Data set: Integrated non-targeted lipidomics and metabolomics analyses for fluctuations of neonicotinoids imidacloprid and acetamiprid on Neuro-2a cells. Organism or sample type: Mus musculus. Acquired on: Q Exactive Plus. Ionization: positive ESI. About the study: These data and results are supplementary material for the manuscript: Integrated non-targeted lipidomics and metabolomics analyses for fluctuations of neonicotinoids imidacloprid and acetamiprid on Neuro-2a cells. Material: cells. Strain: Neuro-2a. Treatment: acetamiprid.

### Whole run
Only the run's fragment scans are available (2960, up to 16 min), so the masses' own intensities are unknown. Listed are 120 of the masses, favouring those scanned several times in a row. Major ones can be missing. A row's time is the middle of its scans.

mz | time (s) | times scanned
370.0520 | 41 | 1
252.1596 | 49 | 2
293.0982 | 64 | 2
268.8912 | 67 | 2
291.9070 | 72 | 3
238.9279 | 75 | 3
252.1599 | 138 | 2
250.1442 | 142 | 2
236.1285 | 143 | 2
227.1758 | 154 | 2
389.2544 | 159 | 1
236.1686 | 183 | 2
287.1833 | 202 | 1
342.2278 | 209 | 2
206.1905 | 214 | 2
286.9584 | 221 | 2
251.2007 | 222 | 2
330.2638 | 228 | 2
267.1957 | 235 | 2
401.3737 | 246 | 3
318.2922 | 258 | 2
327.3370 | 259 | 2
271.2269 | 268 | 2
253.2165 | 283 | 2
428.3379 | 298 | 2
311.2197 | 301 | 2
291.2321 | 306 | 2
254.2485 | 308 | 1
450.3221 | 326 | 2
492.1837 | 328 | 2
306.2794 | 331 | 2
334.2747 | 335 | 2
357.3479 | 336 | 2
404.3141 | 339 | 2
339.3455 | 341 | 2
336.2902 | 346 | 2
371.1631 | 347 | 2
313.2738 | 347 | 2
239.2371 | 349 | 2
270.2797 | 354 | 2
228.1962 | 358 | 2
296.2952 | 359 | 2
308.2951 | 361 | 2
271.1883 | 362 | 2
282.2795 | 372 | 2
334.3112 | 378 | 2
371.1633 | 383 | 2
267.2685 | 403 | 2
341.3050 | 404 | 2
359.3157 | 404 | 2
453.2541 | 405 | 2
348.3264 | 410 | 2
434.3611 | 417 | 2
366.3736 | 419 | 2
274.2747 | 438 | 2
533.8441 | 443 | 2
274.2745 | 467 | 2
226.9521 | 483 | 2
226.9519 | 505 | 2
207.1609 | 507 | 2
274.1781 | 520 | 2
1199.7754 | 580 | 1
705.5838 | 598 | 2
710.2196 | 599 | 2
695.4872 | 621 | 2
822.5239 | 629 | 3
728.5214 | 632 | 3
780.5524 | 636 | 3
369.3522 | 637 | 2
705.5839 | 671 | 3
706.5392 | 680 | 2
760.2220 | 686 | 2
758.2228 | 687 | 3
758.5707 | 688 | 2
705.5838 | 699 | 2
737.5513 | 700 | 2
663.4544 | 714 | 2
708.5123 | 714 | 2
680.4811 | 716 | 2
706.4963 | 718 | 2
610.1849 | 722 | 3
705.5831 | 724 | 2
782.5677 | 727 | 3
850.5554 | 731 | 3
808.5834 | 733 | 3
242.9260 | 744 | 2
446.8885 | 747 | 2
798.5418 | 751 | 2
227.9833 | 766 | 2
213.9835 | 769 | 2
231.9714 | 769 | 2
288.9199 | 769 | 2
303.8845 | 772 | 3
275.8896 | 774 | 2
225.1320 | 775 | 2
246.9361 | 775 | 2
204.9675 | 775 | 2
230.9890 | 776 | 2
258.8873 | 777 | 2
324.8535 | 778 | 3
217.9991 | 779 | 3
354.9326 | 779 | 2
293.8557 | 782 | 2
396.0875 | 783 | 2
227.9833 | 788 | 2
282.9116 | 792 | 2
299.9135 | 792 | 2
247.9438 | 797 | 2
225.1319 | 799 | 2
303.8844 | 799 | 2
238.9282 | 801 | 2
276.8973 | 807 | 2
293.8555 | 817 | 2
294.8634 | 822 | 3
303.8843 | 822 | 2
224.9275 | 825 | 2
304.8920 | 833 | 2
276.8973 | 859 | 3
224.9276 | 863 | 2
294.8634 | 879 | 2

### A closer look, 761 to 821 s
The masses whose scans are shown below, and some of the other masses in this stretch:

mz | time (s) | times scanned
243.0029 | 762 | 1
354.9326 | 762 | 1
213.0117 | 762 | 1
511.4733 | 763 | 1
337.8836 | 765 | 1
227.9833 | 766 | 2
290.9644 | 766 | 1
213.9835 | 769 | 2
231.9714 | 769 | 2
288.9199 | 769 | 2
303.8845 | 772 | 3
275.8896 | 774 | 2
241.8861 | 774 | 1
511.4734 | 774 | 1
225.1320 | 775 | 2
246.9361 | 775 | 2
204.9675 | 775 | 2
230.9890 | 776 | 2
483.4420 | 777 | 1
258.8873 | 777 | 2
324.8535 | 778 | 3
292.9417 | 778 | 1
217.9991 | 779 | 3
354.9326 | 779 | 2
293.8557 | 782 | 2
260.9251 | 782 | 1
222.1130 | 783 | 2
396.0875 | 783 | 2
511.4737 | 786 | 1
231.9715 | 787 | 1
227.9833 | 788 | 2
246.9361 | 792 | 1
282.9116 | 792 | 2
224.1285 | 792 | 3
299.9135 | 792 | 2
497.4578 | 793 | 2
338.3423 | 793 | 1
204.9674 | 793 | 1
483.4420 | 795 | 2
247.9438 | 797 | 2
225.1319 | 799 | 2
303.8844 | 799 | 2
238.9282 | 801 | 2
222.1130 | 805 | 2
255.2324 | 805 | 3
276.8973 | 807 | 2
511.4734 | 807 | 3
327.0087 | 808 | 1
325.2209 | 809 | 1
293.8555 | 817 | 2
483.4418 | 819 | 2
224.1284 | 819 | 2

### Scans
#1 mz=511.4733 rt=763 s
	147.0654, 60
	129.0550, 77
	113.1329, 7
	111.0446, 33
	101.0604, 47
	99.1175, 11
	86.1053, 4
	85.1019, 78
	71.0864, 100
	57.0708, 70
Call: Ion formula C32H63O4+; adduct and structure open. Confidence 0.98.
Peak formulas, by exact mass:
m/z 57.0708 C4H9+
m/z 71.0864 C5H11+
m/z 85.1019 C6H13+
m/z 99.1175 C7H15+
m/z 101.0604 C5H9O2+
m/z 111.0446 C6H7O2+
m/z 113.1329 C8H17+
m/z 129.0550 C6H9O3+
m/z 147.0654 C6H11O4+

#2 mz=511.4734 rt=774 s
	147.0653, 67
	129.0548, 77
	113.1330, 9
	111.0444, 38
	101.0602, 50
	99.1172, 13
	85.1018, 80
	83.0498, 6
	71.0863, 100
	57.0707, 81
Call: Ion formula C32H63O4+; adduct and structure open. Confidence 0.98.
Peak formulas, by exact mass:
m/z 57.0707 C4H9+
m/z 71.0863 C5H11+
m/z 83.0498 C5H7O+
m/z 85.1018 C6H13+
m/z 99.1172 C7H15+
m/z 101.0602 C5H9O2+
m/z 111.0444 C6H7O2+
m/z 113.1330 C8H17+
m/z 129.0548 C6H9O3+
m/z 147.0653 C6H11O4+

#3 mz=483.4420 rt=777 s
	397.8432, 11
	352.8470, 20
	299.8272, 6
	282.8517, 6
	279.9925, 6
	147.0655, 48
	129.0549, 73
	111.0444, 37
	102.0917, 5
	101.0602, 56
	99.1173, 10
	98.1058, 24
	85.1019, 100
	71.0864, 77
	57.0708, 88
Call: Likely formula C30H58O4 ([M+H]+, ion C30H59O4+). Confidence 0.96. Class: Fatty Acyls.
Peak formulas, by exact mass:
m/z 57.0708 C4H9+
m/z 71.0864 C5H11+
m/z 85.1019 C6H13+
m/z 99.1173 C7H15+
m/z 101.0602 C5H9O2+
m/z 111.0444 C6H7O2+
m/z 129.0549 C6H9O3+
m/z 147.0655 C6H11O4+
Candidates for C30H58O4 [M+H]+, with the chance of each:
bis(10-methylundecyl) hexanedioate, CC(C)CCCCCCCCCOC(=O)CCCCC(=O)OCCCCCCCCCC(C)C (0.24)
didodecyl hexanedioate, CCCCCCCCCCCCOC(=O)CCCCC(=O)OCCCCCCCCCCCC (0.09)
bis(2-ethyldecyl) hexanedioate, CCCCCCCCC(CC)COC(=O)CCCCC(=O)OCC(CC)CCCCCCCC (0.05)
bis(2-butyloctyl) hexanedioate, CCCCCCC(CCCC)COC(=O)CCCCC(=O)OCC(CCCC)CCCCCC (0.04)
not listed (0.58)

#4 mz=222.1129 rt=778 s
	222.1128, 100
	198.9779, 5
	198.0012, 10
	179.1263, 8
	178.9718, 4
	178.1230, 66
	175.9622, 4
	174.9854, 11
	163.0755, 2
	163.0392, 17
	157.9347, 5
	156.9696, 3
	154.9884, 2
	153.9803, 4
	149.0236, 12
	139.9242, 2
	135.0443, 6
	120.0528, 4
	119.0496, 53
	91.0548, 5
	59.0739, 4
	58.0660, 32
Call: Ion formula C12H16NO3+; adduct and structure open. Confidence 1.00.
Peak formulas, by exact mass:
m/z 58.0660 C3H8N+
m/z 91.0548 C7H7+
m/z 119.0496 C8H7O+
m/z 135.0443 C8H7O2+ (C4H9NO lost)
m/z 149.0236 C8H5O3+ (C4H11N lost)
m/z 163.0392 C9H7O3+ (C3H9N lost)
m/z 178.1230 C11H16NO+ (CO2 lost)
m/z 222.1128 C12H16NO3+ precursor
Candidates for C12H16NO3 [M]+, with the chance of each:
C[N+](C)(C)CC(=O)c1ccc(C(=O)O)cc1 (in silico) (0.09)
C[N+](C)(C)C(C(=O)O)C(=O)c1ccccc1 (in silico) (0.07)
not listed (0.84)

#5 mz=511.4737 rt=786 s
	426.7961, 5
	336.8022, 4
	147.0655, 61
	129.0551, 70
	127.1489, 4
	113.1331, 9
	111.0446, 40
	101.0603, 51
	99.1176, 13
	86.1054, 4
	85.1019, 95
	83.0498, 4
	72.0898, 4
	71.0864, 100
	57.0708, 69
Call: Ion formula C32H63O4+; adduct and structure open. Confidence 0.98. Class: Fatty Acyls.
Peak formulas, by exact mass:
m/z 57.0708 C4H9+
m/z 71.0864 C5H11+
m/z 85.1019 C6H13+
m/z 99.1176 C7H15+
m/z 101.0603 C5H9O2+
m/z 111.0446 C6H7O2+
m/z 113.1331 C8H17+
m/z 129.0551 C6H9O3+
m/z 147.0655 C6H11O4+

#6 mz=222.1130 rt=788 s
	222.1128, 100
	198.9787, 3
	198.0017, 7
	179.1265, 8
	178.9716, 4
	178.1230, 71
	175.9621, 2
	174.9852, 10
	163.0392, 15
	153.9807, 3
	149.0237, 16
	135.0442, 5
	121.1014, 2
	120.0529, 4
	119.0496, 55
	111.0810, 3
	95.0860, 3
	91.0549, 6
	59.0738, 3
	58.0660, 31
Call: Ion formula C12H16NO3+; adduct and structure open. Confidence 1.00.
Peak formulas, by exact mass:
m/z 58.0660 C3H8N+
m/z 91.0549 C7H7+
m/z 111.0810 C7H11O+
m/z 119.0496 C8H7O+
m/z 135.0442 C8H7O2+ (C4H9NO lost)
m/z 149.0237 C8H5O3+ (C4H11N lost)
m/z 163.0392 C9H7O3+ (C3H9N lost)
m/z 178.1230 C11H16NO+ (CO2 lost)
m/z 222.1128 C12H16NO3+ precursor
Candidates for C12H16NO3 [M]+, with the chance of each:
C[N+](C)(C)CC(=O)c1ccc(C(=O)O)cc1 (in silico) (0.09)
C[N+](C)(C)C(C(=O)O)C(=O)c1ccccc1 (in silico) (0.07)
not listed (0.84)

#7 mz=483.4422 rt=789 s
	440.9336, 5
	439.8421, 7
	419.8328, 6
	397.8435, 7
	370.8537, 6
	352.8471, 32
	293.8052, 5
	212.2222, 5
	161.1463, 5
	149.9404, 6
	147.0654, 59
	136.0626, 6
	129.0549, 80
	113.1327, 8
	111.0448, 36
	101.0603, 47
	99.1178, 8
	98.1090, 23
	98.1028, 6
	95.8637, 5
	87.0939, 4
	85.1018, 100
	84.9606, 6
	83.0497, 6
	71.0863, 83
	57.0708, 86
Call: Likely formula C30H58O4 ([M+H]+, ion C30H59O4+). Confidence 0.95.
Peak formulas, by exact mass:
m/z 57.0708 C4H9+
m/z 71.0863 C5H11+
m/z 83.0497 C5H7O+
m/z 85.1018 C6H13+
m/z 99.1178 C7H15+
m/z 101.0603 C5H9O2+
m/z 111.0448 C6H7O2+
m/z 113.1327 C8H17+
m/z 129.0549 C6H9O3+
m/z 147.0654 C6H11O4+
Candidates for C30H58O4 [M+H]+, with the chance of each:
bis(10-methylundecyl) hexanedioate, CC(C)CCCCCCCCCOC(=O)CCCCC(=O)OCCCCCCCCCC(C)C (0.24)
didodecyl hexanedioate, CCCCCCCCCCCCOC(=O)CCCCC(=O)OCCCCCCCCCCCC (0.09)
bis(2-ethyldecyl) hexanedioate, CCCCCCCCC(CC)COC(=O)CCCCC(=O)OCC(CC)CCCCCCCC (0.05)
bis(2-butyloctyl) hexanedioate, CCCCCCC(CCCC)COC(=O)CCCCC(=O)OCC(CCCC)CCCCCC (0.04)
not listed (0.58)

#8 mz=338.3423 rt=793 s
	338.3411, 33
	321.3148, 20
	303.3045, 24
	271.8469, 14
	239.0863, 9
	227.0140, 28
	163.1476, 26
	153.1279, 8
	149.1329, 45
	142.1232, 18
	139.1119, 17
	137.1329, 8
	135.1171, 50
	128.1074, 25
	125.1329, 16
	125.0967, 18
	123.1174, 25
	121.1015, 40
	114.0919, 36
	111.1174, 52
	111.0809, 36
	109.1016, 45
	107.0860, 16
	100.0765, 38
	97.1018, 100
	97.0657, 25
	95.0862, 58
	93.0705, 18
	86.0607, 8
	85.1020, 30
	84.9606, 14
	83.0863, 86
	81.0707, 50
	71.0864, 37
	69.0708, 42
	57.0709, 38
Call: Lipid FA 22:1 amide (C22H43NO, [M+H]+), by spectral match. The chain is known only by its carbons and double bonds. Class: fatty acid amide.
Peak formulas, by exact mass:
m/z 57.0709 C4H9+
m/z 69.0708 C5H9+
m/z 71.0864 C5H11+
m/z 81.0707 C6H9+
m/z 83.0863 C6H11+
m/z 85.1020 C6H13+
m/z 86.0607 C4H8NO+
m/z 93.0705 C7H9+
m/z 95.0862 C7H11+
m/z 97.0657 C6H9O+
m/z 97.1018 C7H13+
m/z 100.0765 C5H10NO+
m/z 107.0860 C8H11+
m/z 109.1016 C8H13+
m/z 111.0809 C7H11O+
m/z 111.1174 C8H15+
m/z 114.0919 C6H12NO+
m/z 121.1015 C9H13+
m/z 123.1174 C9H15+
m/z 125.0967 C8H13O+
m/z 125.1329 C9H17+
m/z 128.1074 C7H14NO+
m/z 135.1171 C10H15+
m/z 137.1329 C10H17+
m/z 139.1119 C9H15O+
m/z 142.1232 C8H16NO+
m/z 149.1329 C11H17+
m/z 153.1279 C10H17O+
m/z 338.3411 C22H44NO+ precursor

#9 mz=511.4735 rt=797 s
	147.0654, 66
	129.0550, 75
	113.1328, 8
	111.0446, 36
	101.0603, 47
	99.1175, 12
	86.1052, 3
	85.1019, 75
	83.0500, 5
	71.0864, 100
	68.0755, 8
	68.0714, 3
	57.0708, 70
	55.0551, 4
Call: Ion formula C32H63O4+; adduct and structure open. Confidence 0.98. Class: Fatty Acyls.
Peak formulas, by exact mass:
m/z 57.0708 C4H9+
m/z 71.0864 C5H11+
m/z 83.0500 C5H7O+
m/z 85.1019 C6H13+
m/z 99.1175 C7H15+
m/z 101.0603 C5H9O2+
m/z 111.0446 C6H7O2+
m/z 113.1328 C8H17+
m/z 129.0550 C6H9O3+
m/z 147.0654 C6H11O4+

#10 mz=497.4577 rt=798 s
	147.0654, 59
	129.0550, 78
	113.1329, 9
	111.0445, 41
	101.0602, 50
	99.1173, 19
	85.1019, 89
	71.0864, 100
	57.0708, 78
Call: Best formula C31H60O4 as [M+H]+; not identified further.
Peak formulas, by exact mass:
m/z 57.0708 C4H9+
m/z 71.0864 C5H11+
m/z 85.1019 C6H13+
m/z 99.1173 C7H15+
m/z 101.0602 C5H9O2+
m/z 111.0445 C6H7O2+
m/z 113.1329 C8H17+
m/z 129.0550 C6H9O3+
m/z 147.0654 C6H11O4+

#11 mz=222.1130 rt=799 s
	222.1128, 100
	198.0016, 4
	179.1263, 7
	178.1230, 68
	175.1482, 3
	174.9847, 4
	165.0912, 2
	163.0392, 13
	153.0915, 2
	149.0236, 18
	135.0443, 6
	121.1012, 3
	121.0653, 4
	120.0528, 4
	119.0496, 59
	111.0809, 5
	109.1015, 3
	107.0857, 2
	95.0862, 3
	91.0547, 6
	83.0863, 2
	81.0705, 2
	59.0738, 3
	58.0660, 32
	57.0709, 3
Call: Ion formula C12H16NO3+; adduct and structure open. Confidence 1.00.
Peak formulas, by exact mass:
m/z 58.0660 C3H8N+
m/z 91.0547 C7H7+
m/z 95.0862 C7H11+
m/z 111.0809 C7H11O+
m/z 119.0496 C8H7O+
m/z 121.0653 C8H9O+
m/z 135.0443 C8H7O2+ (C4H9NO lost)
m/z 149.0236 C8H5O3+ (C4H11N lost)
m/z 163.0392 C9H7O3+ (C3H9N lost)
m/z 178.1230 C11H16NO+ (CO2 lost)
m/z 222.1128 C12H16NO3+ precursor

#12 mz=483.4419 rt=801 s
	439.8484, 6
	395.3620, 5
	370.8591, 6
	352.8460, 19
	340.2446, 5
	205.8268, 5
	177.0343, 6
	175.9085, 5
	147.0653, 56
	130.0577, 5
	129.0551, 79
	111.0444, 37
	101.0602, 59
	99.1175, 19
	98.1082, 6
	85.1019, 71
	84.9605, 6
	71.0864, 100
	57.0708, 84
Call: Likely formula C30H58O4 ([M+H]+, ion C30H59O4+). Confidence 0.96. Class: Fatty Acyls.
Peak formulas, by exact mass:
m/z 57.0708 C4H9+
m/z 71.0864 C5H11+
m/z 85.1019 C6H13+
m/z 99.1175 C7H15+
m/z 101.0602 C5H9O2+
m/z 111.0444 C6H7O2+
m/z 129.0551 C6H9O3+
m/z 147.0653 C6H11O4+
Candidates for C30H58O4 [M+H]+, with the chance of each:
bis(10-methylundecyl) hexanedioate, CC(C)CCCCCCCCCOC(=O)CCCCC(=O)OCCCCCCCCCC(C)C (0.24)
didodecyl hexanedioate, CCCCCCCCCCCCOC(=O)CCCCC(=O)OCCCCCCCCCCCC (0.09)
bis(2-ethyldecyl) hexanedioate, CCCCCCCCC(CC)COC(=O)CCCCC(=O)OCC(CC)CCCCCCCC (0.05)
bis(2-butyloctyl) hexanedioate, CCCCCCC(CCCC)COC(=O)CCCCC(=O)OCC(CCCC)CCCCCC (0.04)
not listed (0.58)

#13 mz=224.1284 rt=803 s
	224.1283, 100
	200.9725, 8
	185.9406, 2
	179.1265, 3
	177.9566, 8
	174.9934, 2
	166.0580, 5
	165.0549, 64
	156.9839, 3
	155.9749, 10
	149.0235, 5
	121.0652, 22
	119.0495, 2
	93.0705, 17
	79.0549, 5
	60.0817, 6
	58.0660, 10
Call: Ion formula C12H18NO3+; adduct and structure open. Confidence 1.00.
Peak formulas, by exact mass:
m/z 58.0660 C3H8N+
m/z 60.0817 C3H10N+
m/z 79.0549 C6H7+
m/z 93.0705 C7H9+
m/z 121.0652 C8H9O+
m/z 165.0549 C9H9O3+ (C3H9N lost)
m/z 224.1283 C12H18NO3+ precursor

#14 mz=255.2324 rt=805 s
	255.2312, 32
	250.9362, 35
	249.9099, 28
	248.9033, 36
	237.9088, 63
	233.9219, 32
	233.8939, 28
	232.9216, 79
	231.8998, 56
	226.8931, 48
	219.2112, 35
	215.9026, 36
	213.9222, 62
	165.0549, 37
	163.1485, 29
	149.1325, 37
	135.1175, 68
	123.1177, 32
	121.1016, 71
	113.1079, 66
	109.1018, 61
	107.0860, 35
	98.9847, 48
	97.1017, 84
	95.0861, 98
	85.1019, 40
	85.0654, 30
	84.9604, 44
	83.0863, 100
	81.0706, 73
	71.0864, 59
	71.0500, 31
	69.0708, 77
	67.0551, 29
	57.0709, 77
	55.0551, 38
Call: Ion formula C16H31O2+; adduct and structure open. Possibly formed in the source. Confidence 1.00.
Peak formulas, by exact mass:
m/z 55.0551 C4H7+
m/z 57.0709 C4H9+
m/z 67.0551 C5H7+
m/z 69.0708 C5H9+
m/z 71.0500 C4H7O+
m/z 71.0864 C5H11+
m/z 81.0706 C6H9+
m/z 83.0863 C6H11+
m/z 85.0654 C5H9O+
m/z 85.1019 C6H13+
m/z 95.0861 C7H11+
m/z 97.1017 C7H13+
m/z 107.0860 C8H11+
m/z 109.1018 C8H13+
m/z 121.1016 C9H13+
m/z 123.1177 C9H15+
m/z 135.1175 C10H15+
m/z 219.2112 C16H27+ (2 H2O lost)
m/z 255.2312 C16H31O2+ precursor

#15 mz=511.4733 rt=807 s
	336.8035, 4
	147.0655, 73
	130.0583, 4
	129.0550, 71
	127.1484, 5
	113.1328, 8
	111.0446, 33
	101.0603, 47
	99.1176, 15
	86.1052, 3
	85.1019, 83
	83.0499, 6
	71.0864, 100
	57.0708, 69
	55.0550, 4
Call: Ion formula C32H63O4+; adduct and structure open. Confidence 0.98. Class: Fatty Acyls.
Peak formulas, by exact mass:
m/z 55.0550 C4H7+
m/z 57.0708 C4H9+
m/z 71.0864 C5H11+
m/z 83.0499 C5H7O+
m/z 85.1019 C6H13+
m/z 99.1176 C7H15+
m/z 101.0603 C5H9O2+
m/z 111.0446 C6H7O2+
m/z 113.1328 C8H17+
m/z 127.1484 C9H19+
m/z 129.0550 C6H9O3+
m/z 147.0655 C6H11O4+

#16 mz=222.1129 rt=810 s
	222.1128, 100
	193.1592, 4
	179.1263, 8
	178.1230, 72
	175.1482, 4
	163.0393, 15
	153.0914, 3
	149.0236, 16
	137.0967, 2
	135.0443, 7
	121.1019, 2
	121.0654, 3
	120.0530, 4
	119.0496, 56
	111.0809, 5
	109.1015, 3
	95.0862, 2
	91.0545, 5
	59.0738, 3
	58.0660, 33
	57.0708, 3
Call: Ion formula C12H16NO3+; adduct and structure open. Confidence 1.00.
Peak formulas, by exact mass:
m/z 57.0708 C4H9+
m/z 58.0660 C3H8N+
m/z 91.0545 C7H7+
m/z 111.0809 C7H11O+
m/z 119.0496 C8H7O+
m/z 121.0654 C8H9O+
m/z 135.0443 C8H7O2+ (C4H9NO lost)
m/z 149.0236 C8H5O3+ (C4H11N lost)
m/z 163.0393 C9H7O3+ (C3H9N lost)
m/z 178.1230 C11H16NO+ (CO2 lost)
m/z 222.1128 C12H16NO3+ precursor
Candidates for C12H16NO3 [M]+, with the chance of each:
C[N+](C)(C)CC(=O)c1ccc(C(=O)O)cc1 (in silico) (0.09)
C[N+](C)(C)C(C(=O)O)C(=O)c1ccccc1 (in silico) (0.07)
not listed (0.84)

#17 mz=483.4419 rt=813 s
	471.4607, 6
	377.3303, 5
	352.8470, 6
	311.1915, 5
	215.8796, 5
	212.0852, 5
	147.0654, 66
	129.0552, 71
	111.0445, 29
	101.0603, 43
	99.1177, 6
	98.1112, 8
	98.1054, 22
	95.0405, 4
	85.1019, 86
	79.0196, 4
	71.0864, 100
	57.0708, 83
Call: Likely formula C30H58O4 ([M+H]+, ion C30H59O4+). Confidence 0.96.
Peak formulas, by exact mass:
m/z 57.0708 C4H9+
m/z 71.0864 C5H11+
m/z 85.1019 C6H13+
m/z 99.1177 C7H15+
m/z 101.0603 C5H9O2+
m/z 111.0445 C6H7O2+
m/z 129.0552 C6H9O3+
m/z 147.0654 C6H11O4+
Candidates for C30H58O4 [M+H]+, with the chance of each:
bis(10-methylundecyl) hexanedioate, CC(C)CCCCCCCCCOC(=O)CCCCC(=O)OCCCCCCCCCC(C)C (0.24)
didodecyl hexanedioate, CCCCCCCCCCCCOC(=O)CCCCC(=O)OCCCCCCCCCCCC (0.09)
bis(2-ethyldecyl) hexanedioate, CCCCCCCCC(CC)COC(=O)CCCCC(=O)OCC(CC)CCCCCCCC (0.05)
bis(2-butyloctyl) hexanedioate, CCCCCCC(CCCC)COC(=O)CCCCC(=O)OCC(CCCC)CCCCCC (0.04)
not listed (0.58)

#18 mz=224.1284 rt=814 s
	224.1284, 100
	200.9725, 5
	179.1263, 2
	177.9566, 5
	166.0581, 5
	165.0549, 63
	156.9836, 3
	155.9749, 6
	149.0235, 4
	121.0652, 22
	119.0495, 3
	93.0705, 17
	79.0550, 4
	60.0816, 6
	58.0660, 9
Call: Ion formula C12H18NO3+; adduct and structure open. Confidence 1.00.
Peak formulas, by exact mass:
m/z 58.0660 C3H8N+
m/z 60.0816 C3H10N+
m/z 79.0550 C6H7+
m/z 93.0705 C7H9+
m/z 119.0495 C8H7O+
m/z 121.0652 C8H9O+
m/z 165.0549 C9H9O3+ (C3H9N lost)
m/z 224.1284 C12H18NO3+ precursor

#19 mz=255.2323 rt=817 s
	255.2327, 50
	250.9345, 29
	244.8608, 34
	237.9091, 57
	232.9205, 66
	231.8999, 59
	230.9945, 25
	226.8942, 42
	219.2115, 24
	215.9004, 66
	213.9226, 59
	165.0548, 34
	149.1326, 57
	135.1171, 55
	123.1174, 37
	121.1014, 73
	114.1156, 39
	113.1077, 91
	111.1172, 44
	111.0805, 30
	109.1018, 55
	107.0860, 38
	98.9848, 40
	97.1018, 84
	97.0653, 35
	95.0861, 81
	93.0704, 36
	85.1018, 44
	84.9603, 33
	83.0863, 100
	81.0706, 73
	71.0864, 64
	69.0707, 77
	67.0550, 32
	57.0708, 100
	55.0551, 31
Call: Ion formula C16H31O2+; adduct and structure open. Possibly formed in the source. Confidence 1.00.
Peak formulas, by exact mass:
m/z 55.0551 C4H7+
m/z 57.0708 C4H9+
m/z 67.0550 C5H7+
m/z 69.0707 C5H9+
m/z 71.0864 C5H11+
m/z 81.0706 C6H9+
m/z 83.0863 C6H11+
m/z 85.1018 C6H13+
m/z 93.0704 C7H9+
m/z 95.0861 C7H11+
m/z 97.0653 C6H9O+
m/z 97.1018 C7H13+
m/z 107.0860 C8H11+
m/z 109.1018 C8H13+
m/z 111.0805 C7H11O+
m/z 111.1172 C8H15+
m/z 121.1014 C9H13+
m/z 123.1174 C9H15+
m/z 135.1171 C10H15+
m/z 219.2115 C16H27+ (2 H2O lost)
m/z 255.2327 C16H31O2+ precursor

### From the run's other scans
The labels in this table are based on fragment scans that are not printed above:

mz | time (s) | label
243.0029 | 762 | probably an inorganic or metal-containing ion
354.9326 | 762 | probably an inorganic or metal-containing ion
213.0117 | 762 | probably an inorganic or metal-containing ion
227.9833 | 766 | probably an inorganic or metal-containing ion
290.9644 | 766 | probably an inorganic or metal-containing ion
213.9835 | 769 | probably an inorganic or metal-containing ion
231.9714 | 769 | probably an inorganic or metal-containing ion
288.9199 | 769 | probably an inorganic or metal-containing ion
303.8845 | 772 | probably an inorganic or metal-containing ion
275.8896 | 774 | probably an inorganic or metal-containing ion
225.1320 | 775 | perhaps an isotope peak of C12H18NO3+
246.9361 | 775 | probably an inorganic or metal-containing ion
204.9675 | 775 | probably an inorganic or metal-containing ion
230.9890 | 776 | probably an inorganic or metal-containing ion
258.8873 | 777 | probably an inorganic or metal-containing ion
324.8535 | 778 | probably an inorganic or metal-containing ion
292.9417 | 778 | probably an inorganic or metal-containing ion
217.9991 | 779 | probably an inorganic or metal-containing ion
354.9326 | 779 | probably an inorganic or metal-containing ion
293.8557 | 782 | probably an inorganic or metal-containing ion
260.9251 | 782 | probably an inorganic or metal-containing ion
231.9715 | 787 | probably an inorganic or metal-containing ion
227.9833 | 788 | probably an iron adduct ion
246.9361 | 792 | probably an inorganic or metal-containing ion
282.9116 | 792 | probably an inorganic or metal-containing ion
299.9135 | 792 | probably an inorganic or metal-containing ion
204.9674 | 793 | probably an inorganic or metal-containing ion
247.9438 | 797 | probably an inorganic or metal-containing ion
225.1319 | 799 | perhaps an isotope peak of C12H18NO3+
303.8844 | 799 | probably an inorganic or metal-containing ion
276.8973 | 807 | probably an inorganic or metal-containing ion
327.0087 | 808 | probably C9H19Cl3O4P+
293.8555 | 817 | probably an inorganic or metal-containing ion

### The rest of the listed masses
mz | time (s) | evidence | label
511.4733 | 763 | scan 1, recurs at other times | C32H63O4+ (perhaps background, or a peak's tail)
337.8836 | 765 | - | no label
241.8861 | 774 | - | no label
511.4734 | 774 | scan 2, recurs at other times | C32H63O4+ (perhaps background, or a peak's tail)
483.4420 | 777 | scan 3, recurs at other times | probably C30H58O4 [M+H]+ (perhaps background, or a peak's tail)
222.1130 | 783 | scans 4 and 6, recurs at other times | C12H16NO3+ (perhaps background, or a peak's tail)
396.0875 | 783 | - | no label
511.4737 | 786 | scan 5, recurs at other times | C32H63O4+ (perhaps background, or a peak's tail)
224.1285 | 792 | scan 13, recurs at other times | C12H18NO3+ (perhaps background, or a peak's tail)
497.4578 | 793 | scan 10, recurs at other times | probably C31H60O4 [M+H]+ (perhaps background, or a peak's tail)
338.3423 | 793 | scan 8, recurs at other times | putatively FA 22:1 amide, C22H43NO [M+H]+, usually a lab contaminant (perhaps background, or a peak's tail)
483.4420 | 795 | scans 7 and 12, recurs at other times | probably C30H58O4 [M+H]+ (perhaps background, or a peak's tail)
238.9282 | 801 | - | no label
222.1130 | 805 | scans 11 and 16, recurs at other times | C12H16NO3+ (perhaps background, or a peak's tail)
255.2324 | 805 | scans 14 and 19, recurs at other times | C16H31O2+ (perhaps background, or a peak's tail)
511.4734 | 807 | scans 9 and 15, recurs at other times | C32H63O4+ (perhaps background, or a peak's tail)
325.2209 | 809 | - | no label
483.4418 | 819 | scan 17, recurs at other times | probably C30H58O4 [M+H]+ (perhaps background, or a peak's tail)
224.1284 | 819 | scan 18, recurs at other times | C12H18NO3+ (perhaps background, or a peak's tail)